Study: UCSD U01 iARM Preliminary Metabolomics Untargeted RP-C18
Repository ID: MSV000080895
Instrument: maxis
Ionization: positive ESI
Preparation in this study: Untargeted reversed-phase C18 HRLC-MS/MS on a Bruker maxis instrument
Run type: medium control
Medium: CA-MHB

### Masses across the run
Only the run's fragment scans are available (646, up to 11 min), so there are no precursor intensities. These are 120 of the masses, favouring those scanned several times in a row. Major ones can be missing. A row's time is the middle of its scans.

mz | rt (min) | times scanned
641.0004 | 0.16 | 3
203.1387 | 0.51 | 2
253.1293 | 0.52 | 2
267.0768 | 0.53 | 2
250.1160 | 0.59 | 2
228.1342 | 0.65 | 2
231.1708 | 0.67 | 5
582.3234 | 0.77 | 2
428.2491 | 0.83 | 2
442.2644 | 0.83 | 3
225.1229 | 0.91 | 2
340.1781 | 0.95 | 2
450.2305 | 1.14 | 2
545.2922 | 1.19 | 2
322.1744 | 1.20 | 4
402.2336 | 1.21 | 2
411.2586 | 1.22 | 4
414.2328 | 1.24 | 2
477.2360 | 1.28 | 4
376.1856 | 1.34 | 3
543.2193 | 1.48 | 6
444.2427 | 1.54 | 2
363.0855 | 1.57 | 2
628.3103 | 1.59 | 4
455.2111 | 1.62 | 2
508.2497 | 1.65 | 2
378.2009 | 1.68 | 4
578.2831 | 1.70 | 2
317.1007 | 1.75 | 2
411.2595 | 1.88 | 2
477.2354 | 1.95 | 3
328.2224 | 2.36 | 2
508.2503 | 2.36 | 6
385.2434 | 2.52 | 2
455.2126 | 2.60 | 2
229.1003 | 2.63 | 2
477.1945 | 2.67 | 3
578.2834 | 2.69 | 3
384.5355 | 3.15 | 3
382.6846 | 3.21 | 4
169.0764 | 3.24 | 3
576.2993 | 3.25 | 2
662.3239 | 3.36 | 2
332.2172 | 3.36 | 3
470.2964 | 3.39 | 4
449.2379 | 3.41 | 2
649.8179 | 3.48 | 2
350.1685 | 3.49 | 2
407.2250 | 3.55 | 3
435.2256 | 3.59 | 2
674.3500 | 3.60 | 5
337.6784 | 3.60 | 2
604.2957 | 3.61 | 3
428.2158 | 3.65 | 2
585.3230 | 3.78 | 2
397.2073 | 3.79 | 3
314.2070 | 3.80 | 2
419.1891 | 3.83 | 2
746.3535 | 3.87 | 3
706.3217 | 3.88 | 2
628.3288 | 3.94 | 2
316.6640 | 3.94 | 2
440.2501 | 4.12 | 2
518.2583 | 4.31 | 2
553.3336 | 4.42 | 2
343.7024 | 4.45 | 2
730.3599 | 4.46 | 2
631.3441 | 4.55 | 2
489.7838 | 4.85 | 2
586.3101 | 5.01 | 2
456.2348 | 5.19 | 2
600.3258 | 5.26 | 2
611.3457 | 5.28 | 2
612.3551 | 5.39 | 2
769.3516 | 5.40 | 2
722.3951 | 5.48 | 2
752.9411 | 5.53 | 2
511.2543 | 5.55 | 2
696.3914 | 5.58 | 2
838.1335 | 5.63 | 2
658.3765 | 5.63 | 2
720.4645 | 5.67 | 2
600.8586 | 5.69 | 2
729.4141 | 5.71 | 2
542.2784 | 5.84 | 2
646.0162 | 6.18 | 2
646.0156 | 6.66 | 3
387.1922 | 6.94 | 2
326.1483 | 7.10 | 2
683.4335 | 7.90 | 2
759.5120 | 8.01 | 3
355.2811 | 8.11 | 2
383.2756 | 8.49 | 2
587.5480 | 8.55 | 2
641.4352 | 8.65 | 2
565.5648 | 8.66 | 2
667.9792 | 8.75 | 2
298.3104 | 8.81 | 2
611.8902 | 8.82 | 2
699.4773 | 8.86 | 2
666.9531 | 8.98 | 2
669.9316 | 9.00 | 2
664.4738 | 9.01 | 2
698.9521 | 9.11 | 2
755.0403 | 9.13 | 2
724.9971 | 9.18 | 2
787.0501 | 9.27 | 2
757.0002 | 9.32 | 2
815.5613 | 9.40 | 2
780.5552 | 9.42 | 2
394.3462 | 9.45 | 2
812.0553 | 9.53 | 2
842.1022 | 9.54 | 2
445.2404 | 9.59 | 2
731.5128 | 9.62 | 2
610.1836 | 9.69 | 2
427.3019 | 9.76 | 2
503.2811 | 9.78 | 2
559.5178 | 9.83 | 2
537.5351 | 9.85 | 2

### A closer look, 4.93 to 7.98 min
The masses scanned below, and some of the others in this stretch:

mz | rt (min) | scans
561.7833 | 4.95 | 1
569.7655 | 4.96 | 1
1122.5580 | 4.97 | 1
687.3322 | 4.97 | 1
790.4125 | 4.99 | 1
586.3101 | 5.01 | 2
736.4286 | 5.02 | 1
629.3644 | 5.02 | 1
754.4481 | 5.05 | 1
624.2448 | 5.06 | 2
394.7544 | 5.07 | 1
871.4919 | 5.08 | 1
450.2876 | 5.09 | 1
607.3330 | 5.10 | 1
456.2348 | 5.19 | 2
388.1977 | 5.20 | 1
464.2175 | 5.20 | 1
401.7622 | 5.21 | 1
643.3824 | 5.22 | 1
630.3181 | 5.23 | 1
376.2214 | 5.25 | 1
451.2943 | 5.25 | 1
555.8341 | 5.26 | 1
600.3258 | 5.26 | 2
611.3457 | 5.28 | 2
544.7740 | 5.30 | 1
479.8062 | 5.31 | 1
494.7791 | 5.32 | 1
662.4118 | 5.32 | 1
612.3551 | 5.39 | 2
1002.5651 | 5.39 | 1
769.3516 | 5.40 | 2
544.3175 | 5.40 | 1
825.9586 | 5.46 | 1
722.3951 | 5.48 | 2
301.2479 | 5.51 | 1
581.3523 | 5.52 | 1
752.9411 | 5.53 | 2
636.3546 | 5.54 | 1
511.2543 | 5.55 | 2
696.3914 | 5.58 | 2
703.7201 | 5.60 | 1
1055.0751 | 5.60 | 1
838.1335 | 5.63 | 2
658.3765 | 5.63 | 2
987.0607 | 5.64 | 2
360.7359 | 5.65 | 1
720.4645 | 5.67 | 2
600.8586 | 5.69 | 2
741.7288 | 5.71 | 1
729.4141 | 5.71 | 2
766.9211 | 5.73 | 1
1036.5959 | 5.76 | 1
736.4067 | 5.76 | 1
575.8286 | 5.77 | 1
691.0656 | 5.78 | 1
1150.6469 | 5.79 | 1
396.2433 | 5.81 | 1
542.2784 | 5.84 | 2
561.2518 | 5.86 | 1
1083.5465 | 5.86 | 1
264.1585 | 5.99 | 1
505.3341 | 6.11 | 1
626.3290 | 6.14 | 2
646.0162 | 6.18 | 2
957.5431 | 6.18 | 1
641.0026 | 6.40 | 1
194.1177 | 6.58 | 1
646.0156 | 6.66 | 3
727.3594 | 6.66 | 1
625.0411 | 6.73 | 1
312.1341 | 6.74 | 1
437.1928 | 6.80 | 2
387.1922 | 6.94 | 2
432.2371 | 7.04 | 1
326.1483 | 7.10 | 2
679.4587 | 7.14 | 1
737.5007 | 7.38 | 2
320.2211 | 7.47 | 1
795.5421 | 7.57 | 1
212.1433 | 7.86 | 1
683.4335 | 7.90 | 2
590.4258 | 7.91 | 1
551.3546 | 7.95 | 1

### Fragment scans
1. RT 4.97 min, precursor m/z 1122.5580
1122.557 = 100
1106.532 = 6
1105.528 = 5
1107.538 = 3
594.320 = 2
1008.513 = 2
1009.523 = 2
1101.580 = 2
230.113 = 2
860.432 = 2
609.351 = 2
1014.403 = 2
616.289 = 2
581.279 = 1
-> [M+Na]+ of C55H77N11O13; a weak lead is CCC(C)C(NC(=O)C1CCCN1C(=O)CNC(=O)C1CCCN1C(=O)C(Cc1ccccc1)NC(=O)C1CCCN1C(=O)C(Cc1ccc(O)cc1)NC(=O)C(N)C(C)C)C(=O)N1CCCC1C(=O)NC(CC(N)=O)C(=O)O or something close to it. This ion alone may not settle the call.
Peak formulas, by exact mass:
  1122.557 C55H77N11NaO13+ (precursor)
  1106.532 C54H73N11NaO13+
  1105.528 C55H74N10NaO13+

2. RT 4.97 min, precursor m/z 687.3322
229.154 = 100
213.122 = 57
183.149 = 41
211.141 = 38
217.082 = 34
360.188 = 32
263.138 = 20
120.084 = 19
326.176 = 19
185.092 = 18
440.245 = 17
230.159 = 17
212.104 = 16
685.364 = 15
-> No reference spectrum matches. No formula scored well.

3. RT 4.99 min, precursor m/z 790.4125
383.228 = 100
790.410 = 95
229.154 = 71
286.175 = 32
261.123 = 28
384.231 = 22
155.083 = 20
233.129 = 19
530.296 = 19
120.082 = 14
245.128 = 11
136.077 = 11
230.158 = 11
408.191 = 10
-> Likely CCC(C)C(NC(=O)C1CCCN1C(=O)CNC(=O)C1CCCN1C(=O)C(Cc1ccccc1)NC(=O)C1CCCN1C(=O)C(N)Cc1ccc(O)cc1)C(=O)O or a close isomer (C41H55N7O9, [M+H]+).
Peak formulas, by exact mass:
  790.410 C41H56N7O9+ (precursor)
  245.128 C14H17N2O2+
  233.129 C13H17N2O2+
  229.154 C11H21N2O3+
  155.083 C7H11N2O2+
  136.077 C8H10NO+
  120.082 C8H10N+

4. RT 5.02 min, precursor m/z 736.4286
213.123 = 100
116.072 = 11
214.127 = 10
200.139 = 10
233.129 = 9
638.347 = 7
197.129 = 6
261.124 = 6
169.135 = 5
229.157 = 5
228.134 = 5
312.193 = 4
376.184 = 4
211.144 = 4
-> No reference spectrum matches. No formula scored well. Small ions: 116.072 C5H10NO2+.

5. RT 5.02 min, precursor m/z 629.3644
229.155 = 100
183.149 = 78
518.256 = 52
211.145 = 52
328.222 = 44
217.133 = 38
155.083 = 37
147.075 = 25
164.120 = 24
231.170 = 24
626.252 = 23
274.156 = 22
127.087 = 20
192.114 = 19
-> [M+H]+ of C32H48N6O7; a weak lead is CCC(C)C(NC(=O)C1CCCN1C(=O)C(Cc1ccccc1)NC(=O)C1CCCN1C(=O)CN)C(=O)NC(C(=O)O)C(C)C or something close to it. Class: Polypeptides. This scan alone may not settle the call.
Possible structures for C32H48N6O7 [M+H]+ (probability):
  CCC(C)C(NC(=O)C1CCCN1C(=O)C(Cc1ccccc1)NC(=O)C1CCCN1C(=O)CN)C(=O)NC(C(=O)O)C(C)C, p=37%
  CC(C)CC(NC(=O)C1CCCN1C(=O)C(Cc1ccccc1)NC(=O)C1CCCN1C(=O)CN)C(=O)NC(C(=O)O)C(C)C (in silico), p=6%
  none of these, p=57%
Peak formulas, by exact mass:
  274.156 C15H20N3O2+
  231.170 C11H23N2O3+
  229.155 C11H21N2O3+
  217.133 C13H17N2O+
  211.145 C11H19N2O2+
  192.114 C10H14N3O+
  183.149 C10H19N2O+
  155.083 C7H11N2O2+
  127.087 C6H11N2O+

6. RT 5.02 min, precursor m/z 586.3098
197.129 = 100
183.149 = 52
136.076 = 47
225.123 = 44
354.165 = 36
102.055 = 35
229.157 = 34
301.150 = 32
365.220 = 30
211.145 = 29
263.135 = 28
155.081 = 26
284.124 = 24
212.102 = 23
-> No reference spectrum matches. No formula scored well. Small ions: 102.055 C4H8NO2+.

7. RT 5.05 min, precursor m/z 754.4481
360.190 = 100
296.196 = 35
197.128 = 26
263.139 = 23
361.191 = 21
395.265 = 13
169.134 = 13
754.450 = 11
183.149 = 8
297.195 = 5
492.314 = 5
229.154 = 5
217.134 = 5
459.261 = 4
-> Likely formula C39H59N7O8 ([M+H]+, ion C39H60N7O8+).
Possible structures for C39H59N7O8 [M+H]+ (probability):
  CC(C)C(N)C(=O)N1CCCC1C(=O)NC(C(=O)NC(C(=O)N1CCCC1C(=O)N1CCCC1C(=O)NC(Cc1ccccc1)C(=O)O)C(C)C)C(C)C (in silico), p=12%
  none of these, p=88%
Peak formulas, by exact mass:
  754.450 C39H60N7O8+ (precursor)
  229.154 C11H21N2O3+
  217.134 C13H17N2O+
  197.128 C10H17N2O2+
  169.134 C9H17N2O+

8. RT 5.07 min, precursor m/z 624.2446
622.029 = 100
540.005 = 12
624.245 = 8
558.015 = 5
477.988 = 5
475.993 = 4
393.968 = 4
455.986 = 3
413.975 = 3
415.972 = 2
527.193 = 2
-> The ion is C29H39N5NaO7S+. This ion alone may not settle the call. Some main peaks are unassigned, so the spectrum may be mixed.

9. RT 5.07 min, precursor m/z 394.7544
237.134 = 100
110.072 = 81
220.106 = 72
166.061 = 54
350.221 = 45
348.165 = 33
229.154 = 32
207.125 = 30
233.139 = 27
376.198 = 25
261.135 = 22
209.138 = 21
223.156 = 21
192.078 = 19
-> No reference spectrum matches. No formula scored well.

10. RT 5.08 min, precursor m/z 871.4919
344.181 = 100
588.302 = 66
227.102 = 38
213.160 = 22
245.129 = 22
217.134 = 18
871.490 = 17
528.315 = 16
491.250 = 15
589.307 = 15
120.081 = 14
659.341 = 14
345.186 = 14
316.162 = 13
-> Likely formula C43H66N8O11 ([M+H]+, ion C43H67N8O11+).
Peak formulas, by exact mass:
  871.490 C43H67N8O11+ (precursor)
  217.134 C13H17N2O+
  120.081 C8H10N+

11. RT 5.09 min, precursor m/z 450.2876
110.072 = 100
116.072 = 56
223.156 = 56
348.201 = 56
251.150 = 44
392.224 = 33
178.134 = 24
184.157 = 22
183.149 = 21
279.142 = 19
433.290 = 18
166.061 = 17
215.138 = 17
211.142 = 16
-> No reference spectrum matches. No formula scored well. Small ions: 116.072 C5H10NO2+.

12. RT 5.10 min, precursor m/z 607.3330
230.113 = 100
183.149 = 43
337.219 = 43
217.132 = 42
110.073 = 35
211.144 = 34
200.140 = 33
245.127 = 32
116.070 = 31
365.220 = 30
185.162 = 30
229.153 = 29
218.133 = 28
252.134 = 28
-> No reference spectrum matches. No formula scored well. Small ions: 116.070 C5H10NO2+.

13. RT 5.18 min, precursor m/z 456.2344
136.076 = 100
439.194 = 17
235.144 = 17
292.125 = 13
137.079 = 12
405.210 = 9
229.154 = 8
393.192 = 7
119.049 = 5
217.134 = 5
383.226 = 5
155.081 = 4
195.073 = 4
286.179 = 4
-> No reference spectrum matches. Candidate ion formulas, none certain: C21H34N3O8+ 0.08.

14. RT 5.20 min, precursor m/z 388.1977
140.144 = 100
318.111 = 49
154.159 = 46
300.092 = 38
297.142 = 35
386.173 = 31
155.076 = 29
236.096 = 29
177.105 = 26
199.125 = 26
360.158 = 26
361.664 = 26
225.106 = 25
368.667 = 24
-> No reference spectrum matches. No formula scored well. Small ions: 154.159 C10H20N+, 140.144 C9H18N+.

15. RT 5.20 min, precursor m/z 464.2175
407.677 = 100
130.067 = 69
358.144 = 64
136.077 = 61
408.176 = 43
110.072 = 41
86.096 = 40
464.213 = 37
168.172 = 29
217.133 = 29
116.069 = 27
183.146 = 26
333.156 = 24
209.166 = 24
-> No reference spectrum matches. No formula scored well. Small ions: 86.096 C5H12N+. Commonly read as 86.096 (leucine or isoleucine immonium), though other structures fit.

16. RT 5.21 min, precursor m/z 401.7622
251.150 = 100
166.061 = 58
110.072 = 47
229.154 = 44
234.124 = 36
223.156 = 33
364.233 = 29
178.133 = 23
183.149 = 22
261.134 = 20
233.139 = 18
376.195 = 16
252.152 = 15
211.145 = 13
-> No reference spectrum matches. No formula scored well.

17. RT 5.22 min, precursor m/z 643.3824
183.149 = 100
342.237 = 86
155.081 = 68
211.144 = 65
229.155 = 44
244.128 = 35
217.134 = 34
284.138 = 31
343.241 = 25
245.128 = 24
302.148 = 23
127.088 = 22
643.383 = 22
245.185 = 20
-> Likely formula C33H50N6O7 ([M+H]+, ion C33H51N6O7+).
Possible structures for C33H50N6O7 [M+H]+ (probability):
  CCC(C)C(NC(=O)C(NC(=O)C1CCCN1C(=O)C(Cc1ccccc1)NC(=O)C1CCCN1C(=O)CN)C(C)CC)C(=O)O, p=9%
  CCC(C)C(NC(=O)C1CCCN1C(=O)C(Cc1ccccc1)NC(=O)C1CCCN1C(=O)CN)C(=O)NC(CC(C)C)C(=O)O, p=3%
  none of these, p=88%
Peak formulas, by exact mass:
  643.383 C33H51N6O7+ (precursor)
  245.185 C12H25N2O3+
  229.155 C11H21N2O3+
  217.134 C13H17N2O+
  211.144 C11H19N2O2+
  183.149 C10H19N2O+
  155.081 C7H11N2O2+
  127.088 C6H11N2O+

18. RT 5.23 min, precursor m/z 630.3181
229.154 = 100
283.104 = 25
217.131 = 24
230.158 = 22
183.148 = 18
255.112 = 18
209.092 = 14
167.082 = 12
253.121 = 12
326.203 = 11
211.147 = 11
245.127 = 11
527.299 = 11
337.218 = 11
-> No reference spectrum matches. Candidate ion formulas, none certain: C36H44N3O7+ 0.24.

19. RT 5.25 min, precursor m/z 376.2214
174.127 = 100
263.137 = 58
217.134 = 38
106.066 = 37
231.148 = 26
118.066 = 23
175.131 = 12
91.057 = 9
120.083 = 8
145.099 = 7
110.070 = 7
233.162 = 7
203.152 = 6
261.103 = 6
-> Ion formula probably C20H30N3O4+. This scan alone may not settle the call.
Peak formulas, by exact mass:
  263.137 C14H19N2O3+
  217.134 C13H17N2O+
  174.127 C12H16N+
  145.099 C6H13N2O2+
  120.083 C8H10N+
  118.066 C8H8N+
  110.070 C5H8N3+
  106.066 C7H8N+

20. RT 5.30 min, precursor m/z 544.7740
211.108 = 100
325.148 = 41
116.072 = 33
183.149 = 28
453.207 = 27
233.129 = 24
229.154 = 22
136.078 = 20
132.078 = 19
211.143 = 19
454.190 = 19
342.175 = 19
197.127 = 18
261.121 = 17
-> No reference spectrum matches. No formula scored well. Small ions: 116.072 C5H10NO2+.

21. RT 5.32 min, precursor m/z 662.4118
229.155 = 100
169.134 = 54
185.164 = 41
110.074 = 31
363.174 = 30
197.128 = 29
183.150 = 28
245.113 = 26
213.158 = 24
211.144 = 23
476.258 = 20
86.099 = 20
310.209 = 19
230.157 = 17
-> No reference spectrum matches. No formula scored well.

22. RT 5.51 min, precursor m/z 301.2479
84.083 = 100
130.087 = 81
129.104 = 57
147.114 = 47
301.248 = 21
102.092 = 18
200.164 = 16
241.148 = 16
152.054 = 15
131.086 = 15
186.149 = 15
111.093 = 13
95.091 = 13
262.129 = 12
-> [M+H]+ of C16H32N2O3; a weak lead is Lys-C10:0, CCCCCCCCCC(=O)NC(CCCCN)C(=O)O or something close to it.
Possible structures for C16H32N2O3 [M+H]+ (probability):
  Lys-C10:0, CCCCCCCCCC(=O)NC(CCCCN)C(=O)O, p=32%
  none of these, p=68%
Peak formulas, by exact mass:
  301.248 C16H33N2O3+ (precursor)
  200.164 C11H22NO2+
  186.149 C10H20NO2+
  147.114 C6H15N2O2+
  131.086 C10H11+
  130.087 C6H12NO2+
  129.104 C6H13N2O+
  111.093 C6H11N2+
  102.092 C5H12NO+
  84.083 C5H10N+

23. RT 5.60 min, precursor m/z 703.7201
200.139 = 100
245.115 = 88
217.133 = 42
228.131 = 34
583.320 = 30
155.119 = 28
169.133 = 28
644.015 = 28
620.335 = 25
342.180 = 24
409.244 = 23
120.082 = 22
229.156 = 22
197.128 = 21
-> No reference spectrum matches. No formula scored well. Small ions: 120.082 C8H10N+. Commonly read as 120.082 (phenylalanine immonium), though other structures fit.

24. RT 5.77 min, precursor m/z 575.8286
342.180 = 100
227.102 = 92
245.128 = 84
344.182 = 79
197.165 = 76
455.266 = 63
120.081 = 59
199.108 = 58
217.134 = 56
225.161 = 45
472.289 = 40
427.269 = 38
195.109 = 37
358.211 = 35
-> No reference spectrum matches. No formula scored well.

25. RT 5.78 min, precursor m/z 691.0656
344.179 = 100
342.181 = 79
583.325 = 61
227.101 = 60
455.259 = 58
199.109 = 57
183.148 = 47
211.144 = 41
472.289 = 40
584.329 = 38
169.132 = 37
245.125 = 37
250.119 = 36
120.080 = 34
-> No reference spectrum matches. No formula scored well.

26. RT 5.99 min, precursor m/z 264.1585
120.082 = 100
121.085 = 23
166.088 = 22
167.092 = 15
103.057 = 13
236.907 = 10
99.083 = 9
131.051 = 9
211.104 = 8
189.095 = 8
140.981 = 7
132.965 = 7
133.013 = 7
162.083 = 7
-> [M+H]+ of C15H21NO3; a weak lead is Phe-C6:0, CCCCCC(=O)NC(Cc1ccccc1)C(=O)O or something close to it. This scan alone may not settle the call.
Possible structures for C15H21NO3 [M+H]+ (probability):
  Phe-C6:0, CCCCCC(=O)NC(Cc1ccccc1)C(=O)O, p=38%
  2-(4-methylpentanoylamino)-3-phenylpropanoic acid, CC(C)CCC(=O)NC(Cc1ccccc1)C(=O)O, p=21%
  none of these, p=41%
Peak formulas, by exact mass:
  166.088 C9H12NO2+
  131.051 C9H7O+
  120.082 C8H10N+

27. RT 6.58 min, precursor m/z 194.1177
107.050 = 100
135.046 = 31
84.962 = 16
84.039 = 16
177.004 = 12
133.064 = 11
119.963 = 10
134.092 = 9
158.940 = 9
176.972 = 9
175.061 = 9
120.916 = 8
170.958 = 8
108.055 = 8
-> Ion formula probably C11H16NO2+.
Peak formulas, by exact mass:
  135.046 C8H7O2+
  133.064 C9H9O+
  107.050 C7H7O+

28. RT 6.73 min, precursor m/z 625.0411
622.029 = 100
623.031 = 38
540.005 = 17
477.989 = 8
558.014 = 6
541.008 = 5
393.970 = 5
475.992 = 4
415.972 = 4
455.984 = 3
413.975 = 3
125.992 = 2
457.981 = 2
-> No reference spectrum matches. Candidate ion formulas, none certain: C23H22NaO17S+ 0.10.

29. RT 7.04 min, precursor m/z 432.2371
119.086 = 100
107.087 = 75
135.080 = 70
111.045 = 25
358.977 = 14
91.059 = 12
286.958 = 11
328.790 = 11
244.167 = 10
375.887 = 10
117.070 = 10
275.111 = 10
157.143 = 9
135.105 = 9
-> The ion is C24H34NO6+.
Peak formulas, by exact mass:
  135.080 C9H11O+
  119.086 C9H11+
  117.070 C9H9+
  111.045 C6H7O2+
  107.087 C8H11+

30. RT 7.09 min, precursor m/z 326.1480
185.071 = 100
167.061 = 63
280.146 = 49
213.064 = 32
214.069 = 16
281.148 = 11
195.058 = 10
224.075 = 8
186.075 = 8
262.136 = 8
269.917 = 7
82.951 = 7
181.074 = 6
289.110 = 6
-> Likely formula C18H19N3O3 ([M+H]+, ion C18H20N3O3+).
Possible structures for C18H19N3O3 [M+H]+ (probability):
  CC(C)CC(NC(=O)c1cc2c(cn1)[nH]c1ccccc12)C(=O)O, p=51%
  CCC(C)C(NC(=O)c1cc2c(cn1)[nH]c1ccccc12)C(=O)O, p=7%
  none of these, p=42%
Peak formulas, by exact mass:
  280.146 C17H18N3O+
  262.136 C17H16N3+
  213.064 C12H9N2O2+
  195.058 C12H7N2O+
  185.071 C11H9N2O+
  167.061 C11H7N2+

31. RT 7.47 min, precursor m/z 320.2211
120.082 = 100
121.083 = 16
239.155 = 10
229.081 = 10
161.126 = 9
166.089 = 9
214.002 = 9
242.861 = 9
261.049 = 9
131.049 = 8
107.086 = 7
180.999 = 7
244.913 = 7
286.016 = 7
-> [M+H]+ of C19H29NO3; a weak lead is Phe-C10:0, CCCCCCCCCC(=O)NC(Cc1ccccc1)C(=O)O or something close to it.
Possible structures for C19H29NO3 [M+H]+ (probability):
  Phe-C10:0, CCCCCCCCCC(=O)NC(Cc1ccccc1)C(=O)O, p=22%
  2-(3,7-dimethyloctanoylamino)-3-phenylpropanoic acid, CC(C)CCCC(C)CC(=O)NC(Cc1ccccc1)C(=O)O, p=14%
  none of these, p=64%
Peak formulas, by exact mass:
  131.049 C9H7O+
  120.082 C8H10N+
  107.086 C8H11+

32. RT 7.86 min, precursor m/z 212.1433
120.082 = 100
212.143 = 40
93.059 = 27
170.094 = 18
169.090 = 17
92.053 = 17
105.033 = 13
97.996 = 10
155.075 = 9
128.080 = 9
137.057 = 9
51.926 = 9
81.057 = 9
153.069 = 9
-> Likely formula C15H17N ([M+H]+, ion C15H18N+).
Peak formulas, by exact mass:
  212.143 C15H18N+ (precursor)
  153.069 C12H9+
  120.082 C8H10N+

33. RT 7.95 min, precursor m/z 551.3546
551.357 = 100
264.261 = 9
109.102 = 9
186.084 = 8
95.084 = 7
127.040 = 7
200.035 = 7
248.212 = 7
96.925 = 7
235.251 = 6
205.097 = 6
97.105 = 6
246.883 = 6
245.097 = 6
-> Ion formula probably C29H52NaO8+. This ion alone may not settle the call.

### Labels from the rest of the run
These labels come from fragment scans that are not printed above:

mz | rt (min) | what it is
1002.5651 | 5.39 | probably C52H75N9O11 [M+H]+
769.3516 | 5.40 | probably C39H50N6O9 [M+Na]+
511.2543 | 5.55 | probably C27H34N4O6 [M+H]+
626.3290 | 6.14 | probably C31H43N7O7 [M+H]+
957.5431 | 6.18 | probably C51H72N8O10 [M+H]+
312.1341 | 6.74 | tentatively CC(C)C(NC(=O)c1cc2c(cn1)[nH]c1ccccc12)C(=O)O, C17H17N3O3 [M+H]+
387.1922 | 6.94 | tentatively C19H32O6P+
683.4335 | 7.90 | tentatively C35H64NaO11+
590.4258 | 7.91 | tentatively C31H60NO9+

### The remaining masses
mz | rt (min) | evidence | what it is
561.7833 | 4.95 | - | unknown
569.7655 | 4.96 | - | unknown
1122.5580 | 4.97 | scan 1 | tentatively CCC(C)C(NC(=O)C1CCCN1C(=O)CNC(=O)C1CCCN1C(=O)C(Cc1ccccc1)NC(=O)C1CCCN1C(=O)C(Cc1ccc(O)cc1)NC(=O)C(N)C(C)C)C(=O)N1CCCC1C(=O)NC(CC(N)=O)C(=O)O or an isomer, C55H77N11O13 [M+Na]+
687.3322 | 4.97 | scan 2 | unknown
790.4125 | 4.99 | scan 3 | likely CCC(C)C(NC(=O)C1CCCN1C(=O)CNC(=O)C1CCCN1C(=O)C(Cc1ccccc1)NC(=O)C1CCCN1C(=O)C(N)Cc1ccc(O)cc1)C(=O)O or an isomer, C41H55N7O9 [M+H]+
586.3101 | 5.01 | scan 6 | unknown
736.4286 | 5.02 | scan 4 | unknown
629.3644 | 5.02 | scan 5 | tentatively CCC(C)C(NC(=O)C1CCCN1C(=O)C(Cc1ccccc1)NC(=O)C1CCCN1C(=O)CN)C(=O)NC(C(=O)O)C(C)C or an isomer, C32H48N6O7 [M+H]+
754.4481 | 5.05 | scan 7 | probably C39H59N7O8 [M+H]+
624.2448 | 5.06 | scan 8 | probably C29H39N5NaO7S+ (the spectrum may be mixed)
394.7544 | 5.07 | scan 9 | unknown
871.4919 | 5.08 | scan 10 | probably C43H66N8O11 [M+H]+
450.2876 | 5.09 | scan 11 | unknown
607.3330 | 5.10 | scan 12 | unknown
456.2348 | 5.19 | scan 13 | unknown
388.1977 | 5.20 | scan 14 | unknown
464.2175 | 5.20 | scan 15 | unknown
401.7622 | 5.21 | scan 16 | unknown
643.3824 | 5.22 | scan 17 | probably C33H50N6O7 [M+H]+
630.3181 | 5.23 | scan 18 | unknown
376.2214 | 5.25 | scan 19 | tentatively C20H30N3O4+
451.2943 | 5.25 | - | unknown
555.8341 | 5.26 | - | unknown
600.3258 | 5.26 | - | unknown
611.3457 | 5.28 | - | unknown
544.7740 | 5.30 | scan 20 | unknown
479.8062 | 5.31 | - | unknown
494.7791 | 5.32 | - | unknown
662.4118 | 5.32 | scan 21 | unknown
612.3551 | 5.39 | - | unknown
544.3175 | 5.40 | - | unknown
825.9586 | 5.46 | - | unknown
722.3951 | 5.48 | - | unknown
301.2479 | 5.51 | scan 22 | tentatively Lys-C10:0 or an isomer, C16H32N2O3 [M+H]+
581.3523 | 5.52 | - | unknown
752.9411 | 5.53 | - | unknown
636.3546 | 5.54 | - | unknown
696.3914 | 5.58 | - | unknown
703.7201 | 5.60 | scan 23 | unknown
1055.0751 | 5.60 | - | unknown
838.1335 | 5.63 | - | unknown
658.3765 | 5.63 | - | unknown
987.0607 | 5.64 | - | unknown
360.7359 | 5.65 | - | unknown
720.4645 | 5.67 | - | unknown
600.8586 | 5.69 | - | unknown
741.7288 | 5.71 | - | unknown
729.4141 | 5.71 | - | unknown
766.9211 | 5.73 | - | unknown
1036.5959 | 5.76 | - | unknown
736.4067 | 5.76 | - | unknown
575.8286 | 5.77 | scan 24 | unknown
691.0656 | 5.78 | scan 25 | unknown
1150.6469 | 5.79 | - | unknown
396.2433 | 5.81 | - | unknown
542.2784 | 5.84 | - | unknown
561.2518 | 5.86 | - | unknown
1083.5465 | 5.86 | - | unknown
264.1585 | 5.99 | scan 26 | tentatively Phe-C6:0 or an isomer, C15H21NO3 [M+H]+
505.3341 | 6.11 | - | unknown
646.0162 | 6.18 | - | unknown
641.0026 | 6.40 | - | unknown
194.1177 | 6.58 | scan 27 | tentatively C11H16NO2+
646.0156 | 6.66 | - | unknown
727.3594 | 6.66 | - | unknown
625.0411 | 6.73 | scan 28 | unknown
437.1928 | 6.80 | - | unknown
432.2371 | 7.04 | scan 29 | C24H34NO6+
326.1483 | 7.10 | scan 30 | probably C18H19N3O3 [M+H]+
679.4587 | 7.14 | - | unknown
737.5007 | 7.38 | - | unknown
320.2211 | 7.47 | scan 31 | tentatively Phe-C10:0 or an isomer, C19H29NO3 [M+H]+
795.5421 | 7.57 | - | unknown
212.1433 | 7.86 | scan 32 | probably C15H17N [M+H]+
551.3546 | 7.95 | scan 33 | tentatively C29H52NaO8+